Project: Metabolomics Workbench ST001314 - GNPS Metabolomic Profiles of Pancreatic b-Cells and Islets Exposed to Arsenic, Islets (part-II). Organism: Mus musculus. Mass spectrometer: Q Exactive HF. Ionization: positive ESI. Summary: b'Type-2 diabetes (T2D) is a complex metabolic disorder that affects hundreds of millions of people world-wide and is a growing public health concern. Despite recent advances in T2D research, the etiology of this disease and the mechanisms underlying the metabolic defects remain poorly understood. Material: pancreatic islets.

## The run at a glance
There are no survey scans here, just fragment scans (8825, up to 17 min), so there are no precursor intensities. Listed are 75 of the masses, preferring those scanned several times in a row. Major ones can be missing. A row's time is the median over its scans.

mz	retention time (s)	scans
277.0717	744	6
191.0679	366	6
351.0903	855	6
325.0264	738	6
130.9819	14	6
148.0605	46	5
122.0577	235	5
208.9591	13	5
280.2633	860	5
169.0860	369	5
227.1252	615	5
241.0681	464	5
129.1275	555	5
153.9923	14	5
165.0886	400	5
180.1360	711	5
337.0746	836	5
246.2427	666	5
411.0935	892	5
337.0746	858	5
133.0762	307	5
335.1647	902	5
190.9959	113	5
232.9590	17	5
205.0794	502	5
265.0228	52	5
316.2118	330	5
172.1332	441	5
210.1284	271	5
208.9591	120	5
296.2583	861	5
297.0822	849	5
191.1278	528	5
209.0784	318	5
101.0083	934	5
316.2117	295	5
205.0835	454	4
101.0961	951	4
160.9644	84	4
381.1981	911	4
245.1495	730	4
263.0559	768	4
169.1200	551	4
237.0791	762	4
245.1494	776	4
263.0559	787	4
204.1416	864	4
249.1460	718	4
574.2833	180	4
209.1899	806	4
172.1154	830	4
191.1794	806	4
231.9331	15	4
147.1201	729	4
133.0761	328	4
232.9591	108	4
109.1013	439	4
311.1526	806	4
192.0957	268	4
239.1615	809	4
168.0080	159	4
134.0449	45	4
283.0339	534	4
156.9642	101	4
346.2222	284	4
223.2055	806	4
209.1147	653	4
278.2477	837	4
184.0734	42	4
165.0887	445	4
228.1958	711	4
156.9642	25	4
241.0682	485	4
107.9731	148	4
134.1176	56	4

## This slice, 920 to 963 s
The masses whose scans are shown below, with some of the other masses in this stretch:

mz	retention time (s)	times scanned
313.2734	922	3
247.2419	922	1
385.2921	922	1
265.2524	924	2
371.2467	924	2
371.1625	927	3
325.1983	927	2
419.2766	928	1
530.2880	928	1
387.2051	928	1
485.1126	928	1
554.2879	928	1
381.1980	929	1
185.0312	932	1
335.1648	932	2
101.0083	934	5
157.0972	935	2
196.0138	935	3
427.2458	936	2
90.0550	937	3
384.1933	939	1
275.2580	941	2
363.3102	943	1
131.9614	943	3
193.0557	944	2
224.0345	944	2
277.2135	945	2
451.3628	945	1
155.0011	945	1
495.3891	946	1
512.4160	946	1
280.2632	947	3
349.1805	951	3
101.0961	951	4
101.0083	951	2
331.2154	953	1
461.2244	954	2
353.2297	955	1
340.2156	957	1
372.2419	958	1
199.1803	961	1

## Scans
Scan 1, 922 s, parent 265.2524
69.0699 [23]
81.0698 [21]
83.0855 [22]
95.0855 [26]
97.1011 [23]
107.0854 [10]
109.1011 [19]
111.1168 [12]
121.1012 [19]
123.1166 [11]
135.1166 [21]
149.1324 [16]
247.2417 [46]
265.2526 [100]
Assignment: Ion formula C18H33O+; adduct and structure open. (p = 1.00). Likely class: Fatty Acyls.
Fragment ions:
265.2526 = C18H33O+ precursor
247.2417 = C18H31+ (loss of H2O)
149.1324 = C11H17+
135.1166 = C10H15+
123.1166 = C9H15+
121.1012 = C9H13+
111.1168 = C8H15+
109.1011 = C8H13+
107.0854 = C8H11+
97.1011 = C7H13+
95.0855 = C7H11+
83.0855 = C6H11+
81.0698 = C6H9+
69.0699 = C5H9+

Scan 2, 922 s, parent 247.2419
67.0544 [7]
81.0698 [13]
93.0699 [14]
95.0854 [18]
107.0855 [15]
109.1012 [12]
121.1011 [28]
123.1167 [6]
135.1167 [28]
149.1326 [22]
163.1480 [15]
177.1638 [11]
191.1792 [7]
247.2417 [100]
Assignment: Ion formula C18H31+; adduct and structure open. (p = 1.00).
Fragment ions:
247.2417 = C18H31+ precursor
191.1792 = C14H23+ (loss of C4H8)
177.1638 = C13H21+ (loss of C5H10)
163.1480 = C12H19+ (loss of C6H12)
149.1326 = C11H17+ (loss of C7H14)
135.1167 = C10H15+
123.1167 = C9H15+
121.1011 = C9H13+
109.1012 = C8H13+
107.0855 = C8H11+
95.0854 = C7H11+
93.0699 = C7H9+
81.0698 = C6H9+
67.0544 = C5H7+

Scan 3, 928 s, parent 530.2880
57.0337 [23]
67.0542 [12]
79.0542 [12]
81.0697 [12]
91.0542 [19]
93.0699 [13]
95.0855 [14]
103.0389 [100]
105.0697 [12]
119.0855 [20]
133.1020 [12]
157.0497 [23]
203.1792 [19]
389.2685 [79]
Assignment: Ion formula C26H45NO8P+; adduct and structure open. (p = 0.92). Likely class: Glycerophospholipids.
Fragment ions:
389.2685 = C24H37O4+
203.1792 = C15H23+
157.0497 = C7H9O4+
133.1020 = C10H13+
119.0855 = C9H11+
105.0697 = C8H9+
103.0389 = C4H7O3+
95.0855 = C7H11+
93.0699 = C7H9+
91.0542 = C7H7+
81.0697 = C6H9+
79.0542 = C6H7+
67.0542 = C5H7+
57.0337 = C3H5O+

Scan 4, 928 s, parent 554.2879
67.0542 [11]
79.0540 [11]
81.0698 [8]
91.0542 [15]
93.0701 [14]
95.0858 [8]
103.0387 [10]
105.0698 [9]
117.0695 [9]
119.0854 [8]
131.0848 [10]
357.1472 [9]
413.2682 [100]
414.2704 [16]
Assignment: Formula only (level 4): C28H44NO8P, [M+H]+.
Fragment ions:
413.2682 = C26H37O4+
131.0848 = C10H11+
119.0854 = C9H11+
117.0695 = C9H9+
105.0698 = C8H9+
103.0387 = C4H7O3+
95.0858 = C7H11+
93.0701 = C7H9+
91.0542 = C7H7+
81.0698 = C6H9+
79.0540 = C6H7+
67.0542 = C5H7+

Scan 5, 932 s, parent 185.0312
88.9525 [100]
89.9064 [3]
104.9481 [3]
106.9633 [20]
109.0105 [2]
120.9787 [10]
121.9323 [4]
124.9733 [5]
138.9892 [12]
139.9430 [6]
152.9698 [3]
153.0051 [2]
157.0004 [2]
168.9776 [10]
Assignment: Reads as inorganic or metal-containing ion. (p = 0.80)

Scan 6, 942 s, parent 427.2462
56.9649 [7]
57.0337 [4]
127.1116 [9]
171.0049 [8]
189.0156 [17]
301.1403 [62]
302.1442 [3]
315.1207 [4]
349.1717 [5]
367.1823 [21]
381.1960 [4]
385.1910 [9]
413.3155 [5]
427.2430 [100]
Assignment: Best ion formula, uncertain: C24H36NaO5+. (p = 0.61).
Chance of each structure for C24H36O5 [M+Na]+:
2-O-octanoyl 1-O-octyl benzene-1,2-dicarboxylate, CCCCCCCCOC(=O)c1ccccc1C(=O)OC(=O)CCCCCCC: 0.23
CCCCC(CC)COC(=O)c1ccccc1C(=O)OCC(CC)CC(=O)CC (in silico): 0.05
not listed: 0.72
Fragment ions:
427.2430 = C24H36NaO5+ precursor
315.1207 = C16H20NaO5+
301.1403 = C16H22NaO4+
189.0156 = C8H6NaO4+
127.1116 = C8H15O+
57.0337 = C3H5O+

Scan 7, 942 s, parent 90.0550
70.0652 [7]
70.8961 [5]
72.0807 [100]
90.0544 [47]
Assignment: Best ion formula, uncertain: C3H8NO2+.

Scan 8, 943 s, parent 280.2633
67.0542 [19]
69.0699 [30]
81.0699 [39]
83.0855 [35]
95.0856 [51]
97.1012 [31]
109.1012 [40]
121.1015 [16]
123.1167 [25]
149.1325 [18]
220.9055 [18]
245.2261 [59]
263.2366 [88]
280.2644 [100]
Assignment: Tentatively the lipid FA 18:2 amide (C18H33NO, [M+H]+). (p = 0.69).
Fragment ions:
280.2644 = C18H34NO+ precursor
263.2366 = C18H31O+ (loss of NH3)
245.2261 = C18H29+ (loss of H2O + NH3)
149.1325 = C11H17+
123.1167 = C9H15+
121.1015 = C9H13+
109.1012 = C8H13+
97.1012 = C7H13+
95.0856 = C7H11+
83.0855 = C6H11+
81.0699 = C6H9+
69.0699 = C5H9+
67.0542 = C5H7+

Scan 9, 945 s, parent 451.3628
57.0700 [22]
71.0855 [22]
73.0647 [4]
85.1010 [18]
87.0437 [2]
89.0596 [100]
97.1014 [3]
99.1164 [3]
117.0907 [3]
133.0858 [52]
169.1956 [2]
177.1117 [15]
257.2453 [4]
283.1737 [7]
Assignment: Tentatively Hexaethylene glycol monododecyl ether, CCCCCCCCCCCCOCCOCCOCCOCCOCCOCCO or a related isomer (C24H50O7, [M+H]+). (p = 0.55). Likely class: Organooxygen compounds.
Fragment ions:
85.1010 = C6H13+
73.0647 = C4H9O+
71.0855 = C5H11+
57.0700 = C4H9+

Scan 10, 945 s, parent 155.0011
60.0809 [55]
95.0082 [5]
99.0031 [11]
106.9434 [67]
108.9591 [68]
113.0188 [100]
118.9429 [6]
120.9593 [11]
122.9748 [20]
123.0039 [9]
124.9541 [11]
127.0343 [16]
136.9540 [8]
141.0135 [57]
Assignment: Losses from the precursor: CH4O to 122.9748, C2H6O to 108.9591. Formula: undetermined. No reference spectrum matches.

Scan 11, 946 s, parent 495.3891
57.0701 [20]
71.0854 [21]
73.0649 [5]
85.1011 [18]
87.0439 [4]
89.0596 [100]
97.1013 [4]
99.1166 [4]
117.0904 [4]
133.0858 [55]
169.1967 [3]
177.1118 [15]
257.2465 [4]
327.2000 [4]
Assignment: Ion formula C26H55O8+; adduct and structure open. (p = 0.99). Likely class: Organooxygen compounds.
Fragment ions:
257.2465 = C16H33O2+
177.1118 = C8H17O4+
133.0858 = C6H13O3+
117.0904 = C6H13O2+
89.0596 = C4H9O2+
85.1011 = C6H13+
73.0649 = C4H9O+
71.0854 = C5H11+
57.0701 = C4H9+

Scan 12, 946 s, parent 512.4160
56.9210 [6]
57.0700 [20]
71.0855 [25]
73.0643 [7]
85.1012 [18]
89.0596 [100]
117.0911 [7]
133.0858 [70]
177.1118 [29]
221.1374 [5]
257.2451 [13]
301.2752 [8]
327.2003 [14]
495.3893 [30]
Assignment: Tentatively Dodecylheptaglycol, CCCCCCCCCCCCOCCOCCOCCOCCOCCOCCOCCO or a related isomer (C26H54O8, [M+NH4]+). (p = 0.69). Likely class: Organooxygen compounds.
Fragment ions:
495.3893 = C26H55O8+ (loss of NH3)
327.2003 = C14H31O8+
221.1374 = C10H21O5+
177.1118 = C8H17O4+
133.0858 = C6H13O3+
117.0911 = C6H13O2+
89.0596 = C4H9O2+
85.1012 = C6H13+
73.0643 = C4H9O+
71.0855 = C5H11+
57.0700 = C4H9+

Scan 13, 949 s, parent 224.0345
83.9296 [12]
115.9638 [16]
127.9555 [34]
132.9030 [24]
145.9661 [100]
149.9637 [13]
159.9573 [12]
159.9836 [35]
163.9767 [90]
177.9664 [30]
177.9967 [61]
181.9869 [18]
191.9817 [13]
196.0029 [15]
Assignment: Reads as inorganic or metal-containing ion. (p = 0.80)

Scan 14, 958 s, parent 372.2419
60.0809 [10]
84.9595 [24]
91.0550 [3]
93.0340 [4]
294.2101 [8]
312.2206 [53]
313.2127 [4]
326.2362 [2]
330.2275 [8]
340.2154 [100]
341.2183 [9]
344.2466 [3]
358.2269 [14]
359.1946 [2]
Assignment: Losses from the precursor: CH4O to 340.2154, C2H4O2 to 312.2206. Formula: undetermined. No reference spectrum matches.

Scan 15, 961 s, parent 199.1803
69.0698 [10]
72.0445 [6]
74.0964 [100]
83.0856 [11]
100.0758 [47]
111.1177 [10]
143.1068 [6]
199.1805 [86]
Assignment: C11H23N2O+; most likely C11H22N2O as [M+H]+. No structure assigned. (p = 0.95). Likely class: Organic carbonic acids and derivatives.
Chance of each structure for C11H22N2O [M+H]+:
3-cyclohexyl-1,1-diethylurea, CCN(CC)C(=O)NC1CCCCC1: 0.20
not listed: 0.80
Fragment ions:
199.1805 = C11H23N2O+ precursor
111.1177 = C8H15+ (loss of C3H8N2O)
100.0758 = C5H10NO+ (loss of C6H13N)
83.0856 = C6H11+
74.0964 = C4H12N+
72.0445 = C3H6NO+
69.0698 = C5H9+

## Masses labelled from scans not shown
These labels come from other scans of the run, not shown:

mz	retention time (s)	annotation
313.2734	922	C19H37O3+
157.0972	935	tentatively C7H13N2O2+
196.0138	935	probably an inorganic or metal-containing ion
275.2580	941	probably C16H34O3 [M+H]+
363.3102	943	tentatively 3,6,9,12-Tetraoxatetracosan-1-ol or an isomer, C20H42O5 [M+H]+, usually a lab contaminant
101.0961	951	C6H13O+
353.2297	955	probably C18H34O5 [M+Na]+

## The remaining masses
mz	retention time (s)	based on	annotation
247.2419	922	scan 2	C18H31+
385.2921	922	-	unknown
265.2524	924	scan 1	C18H33O+
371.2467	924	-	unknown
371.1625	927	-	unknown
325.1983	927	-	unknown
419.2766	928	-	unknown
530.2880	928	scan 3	C26H45NO8P+
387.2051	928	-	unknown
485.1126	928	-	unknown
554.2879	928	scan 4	probably C28H44NO8P [M+H]+
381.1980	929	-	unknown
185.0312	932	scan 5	probably an inorganic or metal-containing ion
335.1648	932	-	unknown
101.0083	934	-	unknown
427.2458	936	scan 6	tentatively C24H36NaO5+
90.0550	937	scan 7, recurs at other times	tentatively C3H8NO2+ (perhaps background, or a peak's tail)
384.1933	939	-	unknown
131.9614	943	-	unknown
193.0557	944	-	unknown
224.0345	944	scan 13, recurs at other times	probably an inorganic or metal-containing ion (perhaps background, or a peak's tail)
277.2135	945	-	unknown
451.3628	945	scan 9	tentatively Hexaethylene glycol monododecyl ether or an isomer, C24H50O7 [M+H]+, usually a lab contaminant
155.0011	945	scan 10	unknown
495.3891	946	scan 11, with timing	probably [M+H]+ of the molecule that gives 512.4160 (tentatively Dodecylheptaglycol or an isomer), usually a lab contaminant
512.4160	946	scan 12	tentatively Dodecylheptaglycol or an isomer, C26H54O8 [M+NH4]+, usually a lab contaminant
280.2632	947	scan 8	tentatively FA 18:2 amide, C18H33NO [M+H]+
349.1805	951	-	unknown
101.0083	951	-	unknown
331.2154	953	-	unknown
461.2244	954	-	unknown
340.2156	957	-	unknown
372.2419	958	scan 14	unknown
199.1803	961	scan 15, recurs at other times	probably C11H22N2O [M+H]+ (perhaps background, or a peak's tail)

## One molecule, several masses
- At 946 s, 2 masses probably come from one molecule, tentatively Dodecylheptaglycol or an isomer (C26H54O8), usually a lab contaminant: 512.4160 [M+NH4]+ and 495.3891 [M+H]+.